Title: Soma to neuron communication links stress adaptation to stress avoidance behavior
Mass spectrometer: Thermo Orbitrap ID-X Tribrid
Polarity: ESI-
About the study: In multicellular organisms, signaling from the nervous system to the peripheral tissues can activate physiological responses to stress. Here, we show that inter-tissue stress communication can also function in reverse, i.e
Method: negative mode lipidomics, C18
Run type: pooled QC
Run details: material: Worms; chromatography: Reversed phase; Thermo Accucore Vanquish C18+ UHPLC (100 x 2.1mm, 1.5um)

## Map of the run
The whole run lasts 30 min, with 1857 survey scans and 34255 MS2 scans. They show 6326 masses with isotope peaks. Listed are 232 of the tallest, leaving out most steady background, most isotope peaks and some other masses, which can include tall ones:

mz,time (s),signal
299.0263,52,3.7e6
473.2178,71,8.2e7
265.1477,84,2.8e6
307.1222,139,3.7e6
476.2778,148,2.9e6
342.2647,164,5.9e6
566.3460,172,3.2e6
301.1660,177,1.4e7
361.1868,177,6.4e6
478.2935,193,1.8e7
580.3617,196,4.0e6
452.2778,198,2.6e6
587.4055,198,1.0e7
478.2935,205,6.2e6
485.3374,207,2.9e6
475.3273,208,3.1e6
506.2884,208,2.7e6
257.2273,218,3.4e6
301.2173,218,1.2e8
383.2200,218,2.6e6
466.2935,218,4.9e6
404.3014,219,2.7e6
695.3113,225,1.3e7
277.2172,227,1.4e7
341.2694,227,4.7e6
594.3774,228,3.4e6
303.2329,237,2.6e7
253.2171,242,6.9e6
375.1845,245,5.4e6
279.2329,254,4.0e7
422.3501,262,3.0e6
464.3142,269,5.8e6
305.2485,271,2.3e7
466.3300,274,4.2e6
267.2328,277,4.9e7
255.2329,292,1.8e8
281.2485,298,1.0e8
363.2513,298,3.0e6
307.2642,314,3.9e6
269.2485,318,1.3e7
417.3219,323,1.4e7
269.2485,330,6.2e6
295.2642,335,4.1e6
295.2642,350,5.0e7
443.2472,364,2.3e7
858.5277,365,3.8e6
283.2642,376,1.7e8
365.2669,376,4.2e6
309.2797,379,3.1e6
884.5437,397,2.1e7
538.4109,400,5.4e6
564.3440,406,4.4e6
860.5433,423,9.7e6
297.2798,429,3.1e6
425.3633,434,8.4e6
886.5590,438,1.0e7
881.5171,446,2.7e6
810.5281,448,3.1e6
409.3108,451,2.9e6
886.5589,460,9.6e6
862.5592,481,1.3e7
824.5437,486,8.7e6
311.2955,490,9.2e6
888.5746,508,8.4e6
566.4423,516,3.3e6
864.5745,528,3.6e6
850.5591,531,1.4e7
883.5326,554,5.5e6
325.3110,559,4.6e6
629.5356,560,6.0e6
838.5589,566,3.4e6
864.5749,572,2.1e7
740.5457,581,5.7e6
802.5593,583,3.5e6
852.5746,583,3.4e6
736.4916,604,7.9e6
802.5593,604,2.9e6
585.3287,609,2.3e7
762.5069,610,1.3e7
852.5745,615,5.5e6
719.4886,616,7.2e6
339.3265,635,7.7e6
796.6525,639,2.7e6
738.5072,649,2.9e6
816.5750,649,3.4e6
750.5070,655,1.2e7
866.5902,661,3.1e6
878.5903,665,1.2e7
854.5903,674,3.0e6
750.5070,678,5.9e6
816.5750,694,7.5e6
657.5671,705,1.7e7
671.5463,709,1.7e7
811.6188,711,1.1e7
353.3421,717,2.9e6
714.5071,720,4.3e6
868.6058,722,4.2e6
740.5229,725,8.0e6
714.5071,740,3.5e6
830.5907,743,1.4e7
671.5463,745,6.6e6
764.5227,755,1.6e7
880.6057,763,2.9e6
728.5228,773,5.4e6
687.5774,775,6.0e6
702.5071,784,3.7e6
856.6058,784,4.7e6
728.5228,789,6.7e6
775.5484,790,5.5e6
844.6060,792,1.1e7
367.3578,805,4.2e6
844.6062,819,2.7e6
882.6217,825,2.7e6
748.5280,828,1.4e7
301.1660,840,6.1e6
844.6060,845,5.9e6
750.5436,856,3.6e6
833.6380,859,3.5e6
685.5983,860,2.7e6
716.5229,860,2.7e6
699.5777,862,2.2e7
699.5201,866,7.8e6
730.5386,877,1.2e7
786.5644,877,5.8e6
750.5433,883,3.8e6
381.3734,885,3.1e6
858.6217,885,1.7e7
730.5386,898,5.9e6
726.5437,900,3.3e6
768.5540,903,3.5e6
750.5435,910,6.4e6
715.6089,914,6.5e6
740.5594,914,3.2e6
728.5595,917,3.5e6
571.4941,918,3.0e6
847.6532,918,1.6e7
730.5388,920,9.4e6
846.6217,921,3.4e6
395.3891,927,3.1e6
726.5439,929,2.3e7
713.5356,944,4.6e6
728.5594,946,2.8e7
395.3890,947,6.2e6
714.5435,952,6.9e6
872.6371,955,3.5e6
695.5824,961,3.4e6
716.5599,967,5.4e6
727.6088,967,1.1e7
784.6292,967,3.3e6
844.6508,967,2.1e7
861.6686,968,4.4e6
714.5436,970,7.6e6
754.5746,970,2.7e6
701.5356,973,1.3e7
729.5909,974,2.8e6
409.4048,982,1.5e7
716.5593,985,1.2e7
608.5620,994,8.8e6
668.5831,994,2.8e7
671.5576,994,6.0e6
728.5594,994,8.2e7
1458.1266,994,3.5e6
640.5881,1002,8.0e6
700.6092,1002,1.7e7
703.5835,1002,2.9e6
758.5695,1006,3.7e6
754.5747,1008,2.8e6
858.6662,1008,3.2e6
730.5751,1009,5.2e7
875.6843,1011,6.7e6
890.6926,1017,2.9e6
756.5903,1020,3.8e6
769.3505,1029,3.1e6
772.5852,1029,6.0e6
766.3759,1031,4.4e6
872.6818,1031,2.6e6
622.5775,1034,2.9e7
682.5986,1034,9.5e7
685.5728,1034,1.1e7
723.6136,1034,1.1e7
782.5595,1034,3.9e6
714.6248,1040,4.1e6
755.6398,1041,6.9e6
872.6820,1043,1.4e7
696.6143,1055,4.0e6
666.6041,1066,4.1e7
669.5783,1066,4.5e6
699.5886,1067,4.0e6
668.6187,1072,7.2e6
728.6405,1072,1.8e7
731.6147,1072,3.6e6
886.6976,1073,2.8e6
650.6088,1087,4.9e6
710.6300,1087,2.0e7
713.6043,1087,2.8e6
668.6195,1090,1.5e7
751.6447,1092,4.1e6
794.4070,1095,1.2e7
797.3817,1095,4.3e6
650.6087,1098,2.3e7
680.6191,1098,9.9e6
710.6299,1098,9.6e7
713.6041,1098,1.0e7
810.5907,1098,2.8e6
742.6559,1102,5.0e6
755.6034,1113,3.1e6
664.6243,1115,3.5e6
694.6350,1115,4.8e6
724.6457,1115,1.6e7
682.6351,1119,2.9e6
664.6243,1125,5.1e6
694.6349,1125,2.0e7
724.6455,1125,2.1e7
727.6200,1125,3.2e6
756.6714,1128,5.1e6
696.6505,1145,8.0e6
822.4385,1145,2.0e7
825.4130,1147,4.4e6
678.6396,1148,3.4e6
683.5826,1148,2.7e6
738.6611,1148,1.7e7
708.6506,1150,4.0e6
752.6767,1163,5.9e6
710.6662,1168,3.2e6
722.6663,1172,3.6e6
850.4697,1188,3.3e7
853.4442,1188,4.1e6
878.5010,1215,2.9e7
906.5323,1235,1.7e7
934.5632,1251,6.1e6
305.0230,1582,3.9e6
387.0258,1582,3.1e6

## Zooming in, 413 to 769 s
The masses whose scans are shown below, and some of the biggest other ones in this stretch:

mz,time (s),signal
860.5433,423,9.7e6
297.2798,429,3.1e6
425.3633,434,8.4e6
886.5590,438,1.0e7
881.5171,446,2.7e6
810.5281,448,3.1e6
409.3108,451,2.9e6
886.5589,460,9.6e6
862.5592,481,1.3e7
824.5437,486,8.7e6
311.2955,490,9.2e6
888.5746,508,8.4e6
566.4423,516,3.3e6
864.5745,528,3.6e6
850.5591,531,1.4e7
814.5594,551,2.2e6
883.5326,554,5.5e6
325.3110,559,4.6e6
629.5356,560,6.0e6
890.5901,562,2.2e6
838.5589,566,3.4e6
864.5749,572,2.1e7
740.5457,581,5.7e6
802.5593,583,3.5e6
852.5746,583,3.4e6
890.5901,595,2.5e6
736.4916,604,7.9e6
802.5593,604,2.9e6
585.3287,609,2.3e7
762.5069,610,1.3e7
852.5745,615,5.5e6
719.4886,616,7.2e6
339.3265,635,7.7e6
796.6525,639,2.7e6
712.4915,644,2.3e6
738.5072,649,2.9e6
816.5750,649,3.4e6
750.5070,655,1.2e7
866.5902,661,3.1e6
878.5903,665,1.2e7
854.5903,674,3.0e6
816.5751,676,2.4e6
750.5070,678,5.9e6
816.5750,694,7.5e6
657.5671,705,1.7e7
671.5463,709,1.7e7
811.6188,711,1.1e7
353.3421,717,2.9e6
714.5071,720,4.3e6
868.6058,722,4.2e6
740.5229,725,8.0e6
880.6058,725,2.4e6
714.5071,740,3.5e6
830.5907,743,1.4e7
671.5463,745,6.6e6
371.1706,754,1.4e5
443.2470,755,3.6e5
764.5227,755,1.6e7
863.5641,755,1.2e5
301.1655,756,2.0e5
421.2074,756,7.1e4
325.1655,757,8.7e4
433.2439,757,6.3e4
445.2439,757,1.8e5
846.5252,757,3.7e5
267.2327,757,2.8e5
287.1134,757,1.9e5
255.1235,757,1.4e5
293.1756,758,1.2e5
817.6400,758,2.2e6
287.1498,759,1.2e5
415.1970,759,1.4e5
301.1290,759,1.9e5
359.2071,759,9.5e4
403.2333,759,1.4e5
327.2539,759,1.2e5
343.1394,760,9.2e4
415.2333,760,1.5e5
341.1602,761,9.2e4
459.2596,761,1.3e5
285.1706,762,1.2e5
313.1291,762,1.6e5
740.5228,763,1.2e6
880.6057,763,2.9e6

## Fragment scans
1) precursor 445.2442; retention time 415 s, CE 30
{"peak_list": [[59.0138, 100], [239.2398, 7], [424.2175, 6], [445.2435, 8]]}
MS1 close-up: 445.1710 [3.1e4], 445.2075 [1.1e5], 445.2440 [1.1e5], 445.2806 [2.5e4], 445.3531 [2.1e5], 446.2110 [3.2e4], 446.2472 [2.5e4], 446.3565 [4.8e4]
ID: Best ion formula, uncertain: C22H37O9-. A better scan would help confirm this. Confidence 0.89. The spectrum may be mixed.
Peak formulas, by exact mass: 59.0138 C2H3O2- | 445.2435 C22H37O9- precursor

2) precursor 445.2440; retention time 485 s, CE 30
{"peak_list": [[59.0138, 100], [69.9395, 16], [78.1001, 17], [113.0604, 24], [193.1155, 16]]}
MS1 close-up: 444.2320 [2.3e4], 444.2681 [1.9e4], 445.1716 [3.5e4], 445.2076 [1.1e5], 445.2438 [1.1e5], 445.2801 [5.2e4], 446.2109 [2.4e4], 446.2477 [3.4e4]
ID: Best ion formula, uncertain: C22H37O9-. A better scan would help confirm this. Confidence 0.89. The spectrum may be mixed.
Peak formulas, by exact mass: 59.0138 C2H3O2- | 113.0604 C6H9O2-

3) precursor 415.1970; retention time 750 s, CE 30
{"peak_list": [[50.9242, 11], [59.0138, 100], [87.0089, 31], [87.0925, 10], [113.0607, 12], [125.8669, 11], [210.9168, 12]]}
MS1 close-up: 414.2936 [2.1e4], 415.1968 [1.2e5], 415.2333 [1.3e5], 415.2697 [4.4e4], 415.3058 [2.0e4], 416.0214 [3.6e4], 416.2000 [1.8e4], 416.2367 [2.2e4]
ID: Composition C20H31O9-; not identified further. Confidence 0.98.
Peak formulas, by exact mass: 59.0138 C2H3O2- | 87.0089 C3H3O3- | 113.0607 C6H9O2-

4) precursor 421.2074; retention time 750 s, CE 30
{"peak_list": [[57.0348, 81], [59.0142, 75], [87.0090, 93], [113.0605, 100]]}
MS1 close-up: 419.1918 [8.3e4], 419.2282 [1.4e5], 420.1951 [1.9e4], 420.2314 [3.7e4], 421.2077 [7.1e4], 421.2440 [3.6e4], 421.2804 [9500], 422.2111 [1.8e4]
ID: Composition C19H33O10-; not identified further. Confidence 0.93.
Peak formulas, by exact mass: 57.0348 C3H5O- | 59.0142 C2H3O2- | 87.0090 C3H3O3- | 113.0605 C6H9O2-

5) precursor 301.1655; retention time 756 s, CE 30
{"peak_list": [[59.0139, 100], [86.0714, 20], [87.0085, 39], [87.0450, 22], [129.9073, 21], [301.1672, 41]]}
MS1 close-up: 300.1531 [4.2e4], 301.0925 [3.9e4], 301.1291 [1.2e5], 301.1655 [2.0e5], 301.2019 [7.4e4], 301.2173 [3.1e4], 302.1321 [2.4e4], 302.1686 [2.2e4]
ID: Composition C15H25O6-; not identified further. Confidence 0.97.
Peak formulas, by exact mass: 59.0139 C2H3O2- | 87.0085 C3H3O3- | 87.0450 C4H7O2- | 301.1672 C15H25O6- precursor

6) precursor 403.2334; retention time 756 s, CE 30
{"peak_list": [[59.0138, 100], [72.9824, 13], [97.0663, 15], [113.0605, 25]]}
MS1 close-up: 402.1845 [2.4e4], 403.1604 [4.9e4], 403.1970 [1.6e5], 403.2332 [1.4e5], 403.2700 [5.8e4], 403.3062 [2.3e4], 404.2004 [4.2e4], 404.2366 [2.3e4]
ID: Composition C20H35O8-; not identified further. Confidence 0.98.
Peak formulas, by exact mass: 59.0138 C2H3O2- | 97.0663 C6H9O- | 113.0605 C6H9O2-

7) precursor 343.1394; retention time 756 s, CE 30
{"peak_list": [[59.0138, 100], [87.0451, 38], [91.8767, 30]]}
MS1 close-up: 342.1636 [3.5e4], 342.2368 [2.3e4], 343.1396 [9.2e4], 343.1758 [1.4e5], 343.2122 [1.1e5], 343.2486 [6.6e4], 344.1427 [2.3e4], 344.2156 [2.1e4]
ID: Composition C16H23O8-; not identified further. Confidence 0.90.
Peak formulas, by exact mass: 59.0138 C2H3O2- | 87.0451 C4H7O2-

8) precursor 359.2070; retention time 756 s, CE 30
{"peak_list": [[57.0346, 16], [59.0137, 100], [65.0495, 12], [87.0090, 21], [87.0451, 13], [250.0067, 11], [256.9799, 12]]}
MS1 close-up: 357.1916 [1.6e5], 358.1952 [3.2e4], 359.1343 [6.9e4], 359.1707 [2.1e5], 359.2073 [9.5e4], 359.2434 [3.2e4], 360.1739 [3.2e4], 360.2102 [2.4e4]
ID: Composition C18H31O7-; not identified further. Confidence 0.98.
Peak formulas, by exact mass: 57.0346 C3H5O- | 59.0137 C2H3O2- | 87.0090 C3H3O3- | 87.0451 C4H7O2-

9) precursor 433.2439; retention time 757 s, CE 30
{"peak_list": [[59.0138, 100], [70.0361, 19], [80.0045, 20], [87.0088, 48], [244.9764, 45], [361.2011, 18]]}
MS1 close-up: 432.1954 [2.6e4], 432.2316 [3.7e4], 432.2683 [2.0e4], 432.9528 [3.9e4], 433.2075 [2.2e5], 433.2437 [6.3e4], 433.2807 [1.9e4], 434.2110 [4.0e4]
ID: Composition C21H37O9-; not identified further. Another ion of the same compound would help confirm this. Confidence 0.94.
Peak formulas, by exact mass: 59.0138 C2H3O2- | 87.0088 C3H3O3- | 361.2011 C21H29O5-

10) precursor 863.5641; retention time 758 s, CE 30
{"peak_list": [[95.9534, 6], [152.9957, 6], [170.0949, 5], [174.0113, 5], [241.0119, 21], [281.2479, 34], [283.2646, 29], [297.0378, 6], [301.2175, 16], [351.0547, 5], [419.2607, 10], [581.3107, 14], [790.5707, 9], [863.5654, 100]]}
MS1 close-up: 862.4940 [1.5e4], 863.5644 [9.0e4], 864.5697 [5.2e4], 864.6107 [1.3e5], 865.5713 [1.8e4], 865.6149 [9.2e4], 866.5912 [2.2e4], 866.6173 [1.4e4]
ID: [M-H]- of PI 18:0_18:1, C45H85O13P (rule-based lipid annotation).
Peak formulas, by exact mass: 152.9957 C3H6O5P- | 241.0119 C6H10O8P- | 281.2479 C18H33O2- | 283.2646 C18H35O2- | 297.0378 C9H14O9P- | 301.2175 C20H29O2- | 581.3107 C27H50O11P- | 863.5654 C45H84O13P- precursor

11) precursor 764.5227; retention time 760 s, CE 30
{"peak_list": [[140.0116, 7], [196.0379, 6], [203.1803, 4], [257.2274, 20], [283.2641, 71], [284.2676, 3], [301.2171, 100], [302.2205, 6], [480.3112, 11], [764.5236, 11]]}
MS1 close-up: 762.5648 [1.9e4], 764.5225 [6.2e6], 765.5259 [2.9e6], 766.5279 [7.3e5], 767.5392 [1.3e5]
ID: PE 18:0_20:5, C43H76NO8P, [M-H]-; phosphatidylethanolamine by its class-specific fragments.
Peak formulas, by exact mass: 140.0116 C2H7NO4P- | 196.0379 C5H11NO5P- | 203.1803 C15H23- | 257.2274 C19H29- | 283.2641 C18H35O2- | 301.2171 C20H29O2- | 764.5236 C43H75NO8P- precursor

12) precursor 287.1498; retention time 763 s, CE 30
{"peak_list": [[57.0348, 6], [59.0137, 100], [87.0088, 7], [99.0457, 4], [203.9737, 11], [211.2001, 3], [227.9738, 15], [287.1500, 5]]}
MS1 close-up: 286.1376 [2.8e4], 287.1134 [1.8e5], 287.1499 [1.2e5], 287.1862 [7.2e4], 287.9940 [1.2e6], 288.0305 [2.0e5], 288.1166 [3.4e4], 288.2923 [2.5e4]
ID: Best ion formula, uncertain: C14H23O6-. Confidence 0.57. The spectrum may be mixed.
Peak formulas, by exact mass: 57.0348 C3H5O- | 59.0137 C2H3O2- | 87.0088 C3H3O3- | 287.1500 C14H23O6- precursor

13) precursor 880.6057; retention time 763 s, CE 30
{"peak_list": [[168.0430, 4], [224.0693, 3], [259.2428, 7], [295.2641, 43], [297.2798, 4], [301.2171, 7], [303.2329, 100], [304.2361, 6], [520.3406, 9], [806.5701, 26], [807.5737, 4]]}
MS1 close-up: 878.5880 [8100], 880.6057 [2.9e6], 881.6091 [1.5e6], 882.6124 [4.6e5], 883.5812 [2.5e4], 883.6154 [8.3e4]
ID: Level 3: PC 19:1_20:4 | C47H84NO8P | [M+CH3COO]-.
Peak formulas, by exact mass: 168.0430 C4H11NO4P- | 259.2428 C19H31- | 295.2641 C19H35O2- | 301.2171 C20H29O2- | 303.2329 C20H31O2- | 520.3406 C26H51NO7P- | 806.5701 C46H81NO8P- (C3H6O2 lost)

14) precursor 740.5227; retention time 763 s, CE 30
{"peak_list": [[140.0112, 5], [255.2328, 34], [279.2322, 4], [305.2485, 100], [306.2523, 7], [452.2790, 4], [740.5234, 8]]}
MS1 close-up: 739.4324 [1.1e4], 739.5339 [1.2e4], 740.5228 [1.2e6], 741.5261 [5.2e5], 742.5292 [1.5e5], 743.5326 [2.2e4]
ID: Level 3: PE 16:0_20:3 | C41H76NO8P | [M-H]-.
Peak formulas, by exact mass: 140.0112 C2H7NO4P- | 255.2328 C16H31O2- | 305.2485 C20H33O2- | 452.2790 C21H43NO7P- | 740.5234 C41H75NO8P- precursor

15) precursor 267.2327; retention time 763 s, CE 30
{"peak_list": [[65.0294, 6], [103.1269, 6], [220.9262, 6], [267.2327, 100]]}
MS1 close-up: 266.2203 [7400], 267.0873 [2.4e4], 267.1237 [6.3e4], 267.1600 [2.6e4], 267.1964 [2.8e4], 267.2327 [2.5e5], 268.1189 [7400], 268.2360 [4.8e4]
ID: Best ion formula, uncertain: C17H31O2-. A better scan would help confirm this.

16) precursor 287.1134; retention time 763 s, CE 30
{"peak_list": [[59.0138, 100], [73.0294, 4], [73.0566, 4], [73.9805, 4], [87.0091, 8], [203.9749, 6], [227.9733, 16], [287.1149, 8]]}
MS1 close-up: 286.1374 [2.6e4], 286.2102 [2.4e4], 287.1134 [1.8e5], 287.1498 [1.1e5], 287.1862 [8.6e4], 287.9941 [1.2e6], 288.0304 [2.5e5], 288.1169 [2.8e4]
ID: Best ion formula, uncertain: C13H19O7-. Confidence 0.56. The spectrum may be mixed.
Peak formulas, by exact mass: 59.0138 C2H3O2- | 73.0294 C3H5O2- | 87.0091 C3H3O3- | 287.1149 C13H19O7- precursor

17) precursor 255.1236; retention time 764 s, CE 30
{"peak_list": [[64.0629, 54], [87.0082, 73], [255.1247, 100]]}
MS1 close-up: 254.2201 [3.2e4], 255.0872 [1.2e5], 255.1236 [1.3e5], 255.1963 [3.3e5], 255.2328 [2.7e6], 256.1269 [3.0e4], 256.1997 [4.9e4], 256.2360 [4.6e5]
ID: Composition C13H19O5-; not identified further. A better scan would help confirm this. Confidence 0.93. The spectrum may be mixed.
Peak formulas, by exact mass: 87.0082 C3H3O3- | 255.1247 C13H19O5- precursor
Possible structures for C13H20O5 [M-H]- (probability): Tricladic acid A, C=C(C(=O)O)C(=CCCCCCC(C)O)C(=O)O (0.04) | Tricladic acid C, C=C(C(=O)O)C(=CCCCCCCCO)C(=O)O (0.04) | Tricladic acid B, C=C(C(=O)O)C(=CCCCCC(O)CC)C(=O)O (0.04) | something else (0.88)

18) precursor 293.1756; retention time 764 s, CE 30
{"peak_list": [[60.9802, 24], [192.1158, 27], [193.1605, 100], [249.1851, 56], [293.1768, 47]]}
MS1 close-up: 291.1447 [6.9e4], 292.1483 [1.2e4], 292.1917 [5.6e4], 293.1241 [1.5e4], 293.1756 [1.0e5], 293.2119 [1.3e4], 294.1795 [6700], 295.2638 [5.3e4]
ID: C17H25O4-; most likely C17H26O4 as [M-H]-. No structure assigned. Confidence 0.72.
Peak formulas, by exact mass: 192.1158 C12H16O2-• | 193.1605 C13H21O- | 249.1851 C16H25O2- (CO2 lost) | 293.1768 C17H25O4- precursor
Possible structures for C17H26O4 [M-H]- (probability): CC(C(=O)O)C(=O)OC1(C(C)C)C2CC3CC(C2)CC1C3 (0.09) | CC(C(=O)O)C(=O)OC1(C(C)C)CC2CC1C1CCCC21 (0.04) | something else (0.87)

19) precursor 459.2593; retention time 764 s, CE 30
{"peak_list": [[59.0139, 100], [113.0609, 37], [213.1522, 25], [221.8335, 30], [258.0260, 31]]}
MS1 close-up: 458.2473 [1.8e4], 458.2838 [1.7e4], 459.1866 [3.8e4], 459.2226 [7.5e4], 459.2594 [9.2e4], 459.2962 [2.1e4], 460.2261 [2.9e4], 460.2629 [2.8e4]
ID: Best ion formula, uncertain: C23H39O9-. Confidence 0.54. The spectrum may be mixed.
Peak formulas, by exact mass: 59.0139 C2H3O2- | 113.0609 C6H9O2-

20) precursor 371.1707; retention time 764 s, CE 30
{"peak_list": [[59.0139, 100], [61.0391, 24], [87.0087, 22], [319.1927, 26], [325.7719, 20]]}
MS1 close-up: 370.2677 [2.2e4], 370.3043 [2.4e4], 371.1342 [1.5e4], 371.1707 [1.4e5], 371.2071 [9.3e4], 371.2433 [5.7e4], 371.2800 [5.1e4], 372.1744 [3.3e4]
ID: Best ion formula, uncertain: C18H27O8-. Confidence 0.87. The spectrum may be mixed.
Peak formulas, by exact mass: 59.0139 C2H3O2- | 87.0087 C3H3O3-

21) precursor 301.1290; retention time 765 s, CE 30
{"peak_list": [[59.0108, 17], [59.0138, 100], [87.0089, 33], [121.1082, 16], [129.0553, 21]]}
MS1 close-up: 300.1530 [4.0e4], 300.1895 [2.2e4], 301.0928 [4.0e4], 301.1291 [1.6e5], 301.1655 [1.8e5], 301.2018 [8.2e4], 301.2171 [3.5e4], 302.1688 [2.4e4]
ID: Best ion formula, uncertain: C14H21O7-. Confidence 0.65. The spectrum may be mixed.
Peak formulas, by exact mass: 59.0138 C2H3O2- | 87.0089 C3H3O3- | 129.0553 C6H9O3-

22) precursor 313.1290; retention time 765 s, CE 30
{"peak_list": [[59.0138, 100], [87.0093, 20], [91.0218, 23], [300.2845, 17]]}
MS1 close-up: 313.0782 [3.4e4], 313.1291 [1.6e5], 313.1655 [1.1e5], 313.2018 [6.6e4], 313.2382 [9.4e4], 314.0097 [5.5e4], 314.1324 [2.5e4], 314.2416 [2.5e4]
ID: Best ion formula, uncertain: C15H21O7-. A better scan would help confirm this. Confidence 0.85. The spectrum may be mixed.
Peak formulas, by exact mass: 59.0138 C2H3O2- | 87.0093 C3H3O3-

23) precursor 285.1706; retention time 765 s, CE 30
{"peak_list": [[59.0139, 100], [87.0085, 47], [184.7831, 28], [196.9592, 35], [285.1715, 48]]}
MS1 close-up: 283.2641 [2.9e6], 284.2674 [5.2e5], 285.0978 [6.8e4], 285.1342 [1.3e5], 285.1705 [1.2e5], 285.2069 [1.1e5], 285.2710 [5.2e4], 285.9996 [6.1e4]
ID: Best ion formula, uncertain: C15H25O5-. Confidence 0.88. The spectrum may be mixed.
Peak formulas, by exact mass: 59.0139 C2H3O2- | 87.0085 C3H3O3- | 285.1715 C15H25O5- precursor

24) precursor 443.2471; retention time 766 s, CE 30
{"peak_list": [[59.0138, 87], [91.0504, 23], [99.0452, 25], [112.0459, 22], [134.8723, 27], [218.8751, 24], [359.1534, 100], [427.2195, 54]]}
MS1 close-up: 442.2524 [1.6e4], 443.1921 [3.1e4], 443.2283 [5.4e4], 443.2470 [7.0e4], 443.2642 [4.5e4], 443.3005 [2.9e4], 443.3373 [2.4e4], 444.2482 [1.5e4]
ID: No confident match or formula. The spectrum may be mixed.

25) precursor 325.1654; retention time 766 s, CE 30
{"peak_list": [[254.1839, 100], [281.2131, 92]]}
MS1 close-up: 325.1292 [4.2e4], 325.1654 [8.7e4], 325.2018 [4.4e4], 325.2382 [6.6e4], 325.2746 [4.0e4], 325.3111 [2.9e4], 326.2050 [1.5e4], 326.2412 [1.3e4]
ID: Best ion formula, uncertain: C17H25O6-. A better scan would help confirm this. The spectrum may be mixed.

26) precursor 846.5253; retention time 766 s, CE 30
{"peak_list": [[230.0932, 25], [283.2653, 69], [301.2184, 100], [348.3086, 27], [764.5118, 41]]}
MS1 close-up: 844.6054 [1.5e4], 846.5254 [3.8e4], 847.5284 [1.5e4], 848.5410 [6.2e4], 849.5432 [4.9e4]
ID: Appears at about the same time as scan 11, and the two masses fit one molecule, C43H76NO8P, as [M-H]- there and [M-H+CH3COONa]- here. That would make the ion C45H78NNaO10P-.

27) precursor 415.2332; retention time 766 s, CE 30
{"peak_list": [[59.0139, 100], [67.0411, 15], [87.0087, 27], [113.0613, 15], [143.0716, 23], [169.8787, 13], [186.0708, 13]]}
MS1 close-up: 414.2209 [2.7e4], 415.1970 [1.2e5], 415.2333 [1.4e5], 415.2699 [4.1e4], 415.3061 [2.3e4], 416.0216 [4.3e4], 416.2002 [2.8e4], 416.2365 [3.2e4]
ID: Composition C21H35O8-; not identified further. Confidence 0.98.
Peak formulas, by exact mass: 59.0139 C2H3O2- | 87.0087 C3H3O3- | 113.0613 C6H9O2- | 143.0716 C7H11O3-

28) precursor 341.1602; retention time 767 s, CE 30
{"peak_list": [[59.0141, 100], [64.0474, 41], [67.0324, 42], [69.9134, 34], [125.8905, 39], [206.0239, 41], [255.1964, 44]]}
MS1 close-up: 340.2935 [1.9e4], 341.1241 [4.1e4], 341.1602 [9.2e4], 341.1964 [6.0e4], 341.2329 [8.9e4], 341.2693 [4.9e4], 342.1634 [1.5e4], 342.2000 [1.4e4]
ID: Best ion formula, uncertain: C17H25O7-. The spectrum may be mixed.

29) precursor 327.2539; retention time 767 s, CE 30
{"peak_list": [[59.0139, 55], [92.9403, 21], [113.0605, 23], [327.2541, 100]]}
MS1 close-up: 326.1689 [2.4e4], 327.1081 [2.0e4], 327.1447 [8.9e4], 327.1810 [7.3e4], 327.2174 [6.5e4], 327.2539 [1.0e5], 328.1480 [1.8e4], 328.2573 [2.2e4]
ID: Composition C19H35O4-; not identified further. Confidence 0.99.
Peak formulas, by exact mass: 59.0139 C2H3O2- | 113.0605 C6H9O2- | 327.2541 C19H35O4- precursor

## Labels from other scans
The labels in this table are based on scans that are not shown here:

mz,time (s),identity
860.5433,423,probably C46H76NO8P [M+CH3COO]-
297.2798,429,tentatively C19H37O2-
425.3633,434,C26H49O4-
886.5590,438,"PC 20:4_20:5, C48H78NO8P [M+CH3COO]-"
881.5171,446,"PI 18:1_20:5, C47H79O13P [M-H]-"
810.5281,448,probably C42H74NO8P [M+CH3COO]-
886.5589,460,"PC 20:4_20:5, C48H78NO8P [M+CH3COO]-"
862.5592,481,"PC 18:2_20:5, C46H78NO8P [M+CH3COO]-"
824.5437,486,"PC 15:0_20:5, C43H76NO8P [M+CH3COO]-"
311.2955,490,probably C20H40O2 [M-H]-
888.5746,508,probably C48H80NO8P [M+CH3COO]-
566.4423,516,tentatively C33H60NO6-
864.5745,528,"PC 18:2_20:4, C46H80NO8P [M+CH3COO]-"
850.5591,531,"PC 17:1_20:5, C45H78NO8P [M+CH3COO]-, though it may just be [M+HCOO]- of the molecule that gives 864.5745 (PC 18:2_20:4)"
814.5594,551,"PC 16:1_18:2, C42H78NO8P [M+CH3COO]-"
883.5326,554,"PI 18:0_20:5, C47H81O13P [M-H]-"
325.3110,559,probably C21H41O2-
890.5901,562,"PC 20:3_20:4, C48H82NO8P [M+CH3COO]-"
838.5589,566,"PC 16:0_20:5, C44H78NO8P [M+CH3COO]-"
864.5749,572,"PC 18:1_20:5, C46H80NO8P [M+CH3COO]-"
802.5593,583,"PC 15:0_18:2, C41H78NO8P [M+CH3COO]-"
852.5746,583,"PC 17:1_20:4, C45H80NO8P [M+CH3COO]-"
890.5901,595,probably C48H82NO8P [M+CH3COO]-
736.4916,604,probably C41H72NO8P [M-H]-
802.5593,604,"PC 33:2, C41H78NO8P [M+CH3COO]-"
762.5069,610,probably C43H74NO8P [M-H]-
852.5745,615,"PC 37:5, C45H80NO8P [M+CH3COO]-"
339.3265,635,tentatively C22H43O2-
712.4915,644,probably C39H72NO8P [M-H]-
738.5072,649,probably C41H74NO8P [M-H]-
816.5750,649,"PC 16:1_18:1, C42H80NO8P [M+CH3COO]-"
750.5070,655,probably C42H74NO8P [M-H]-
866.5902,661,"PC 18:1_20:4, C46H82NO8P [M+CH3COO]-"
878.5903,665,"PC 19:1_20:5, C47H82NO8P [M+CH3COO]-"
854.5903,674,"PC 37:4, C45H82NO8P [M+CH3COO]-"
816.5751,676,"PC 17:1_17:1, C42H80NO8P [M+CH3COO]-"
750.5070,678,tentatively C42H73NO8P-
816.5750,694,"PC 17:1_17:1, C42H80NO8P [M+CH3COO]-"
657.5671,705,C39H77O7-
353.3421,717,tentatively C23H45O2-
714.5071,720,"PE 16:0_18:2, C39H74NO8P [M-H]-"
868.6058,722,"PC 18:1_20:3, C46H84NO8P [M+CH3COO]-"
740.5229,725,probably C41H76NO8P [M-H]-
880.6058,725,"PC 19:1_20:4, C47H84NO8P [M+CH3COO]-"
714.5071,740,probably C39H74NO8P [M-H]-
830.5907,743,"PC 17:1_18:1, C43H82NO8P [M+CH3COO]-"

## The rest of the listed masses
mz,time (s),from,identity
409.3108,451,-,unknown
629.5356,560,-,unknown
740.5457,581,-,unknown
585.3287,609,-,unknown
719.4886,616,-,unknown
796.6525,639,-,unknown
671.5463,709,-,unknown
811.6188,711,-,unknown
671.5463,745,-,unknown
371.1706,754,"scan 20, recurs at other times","tentatively C18H27O8- (the spectrum may be mixed) (perhaps background, or a peak's tail)"
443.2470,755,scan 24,unknown
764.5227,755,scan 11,"PE 18:0_20:5, C43H76NO8P [M-H]-"
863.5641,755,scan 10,"PI 18:0_18:1, C45H85O13P [M-H]-"
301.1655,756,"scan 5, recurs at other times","C15H25O6- (perhaps background, or a peak's tail)"
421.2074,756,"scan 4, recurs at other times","C19H33O10- (perhaps background, or a peak's tail)"
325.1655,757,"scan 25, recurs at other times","tentatively C17H25O6- (the spectrum may be mixed) (perhaps background, or a peak's tail)"
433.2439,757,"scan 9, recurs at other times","probably C21H37O9- (perhaps background, or a peak's tail)"
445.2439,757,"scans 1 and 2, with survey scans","probably an isotope peak of 443.2470, and not the ion that its scan alone suggests"
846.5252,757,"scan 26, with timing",probably [M-H+CH3COONa]- of the molecule that gives 764.5227 (PE 18:0_20:5)
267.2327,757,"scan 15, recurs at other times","tentatively C17H31O2- (perhaps background, or a peak's tail)"
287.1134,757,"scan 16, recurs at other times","tentatively C13H19O7- (the spectrum may be mixed) (perhaps background, or a peak's tail)"
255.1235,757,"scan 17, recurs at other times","probably C13H19O5- (the spectrum may be mixed) (perhaps background, or a peak's tail)"
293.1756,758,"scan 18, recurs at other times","probably C17H26O4 [M-H]- (perhaps background, or a peak's tail)"
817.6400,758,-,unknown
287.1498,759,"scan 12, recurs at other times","tentatively C14H23O6- (the spectrum may be mixed) (perhaps background, or a peak's tail)"
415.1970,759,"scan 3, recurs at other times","C20H31O9- (perhaps background, or a peak's tail)"
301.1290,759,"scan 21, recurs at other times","tentatively C14H21O7- (the spectrum may be mixed) (perhaps background, or a peak's tail)"
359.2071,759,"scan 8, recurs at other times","C18H31O7- (perhaps background, or a peak's tail)"
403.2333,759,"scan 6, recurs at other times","C20H35O8- (perhaps background, or a peak's tail)"
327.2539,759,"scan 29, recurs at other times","C19H35O4- (perhaps background, or a peak's tail)"
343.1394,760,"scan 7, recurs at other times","C16H23O8- (perhaps background, or a peak's tail)"
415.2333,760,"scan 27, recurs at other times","C21H35O8- (perhaps background, or a peak's tail)"
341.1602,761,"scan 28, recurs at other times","tentatively C17H25O7- (the spectrum may be mixed) (perhaps background, or a peak's tail)"
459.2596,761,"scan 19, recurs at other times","tentatively C23H39O9- (the spectrum may be mixed) (perhaps background, or a peak's tail)"
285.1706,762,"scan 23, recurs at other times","tentatively C15H25O5- (the spectrum may be mixed) (perhaps background, or a peak's tail)"
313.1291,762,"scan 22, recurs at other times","tentatively C15H21O7- (the spectrum may be mixed) (perhaps background, or a peak's tail)"
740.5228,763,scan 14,"PE 16:0_20:3, C41H76NO8P [M-H]-"
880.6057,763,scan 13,"PC 19:1_20:4, C47H84NO8P [M+CH3COO]-"

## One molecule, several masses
- At 755 s, 2 masses probably come from one molecule, PE 18:0_20:5 (C43H76NO8P): 764.5227 [M-H]- and 846.5252 [M-H+CH3COONa]-.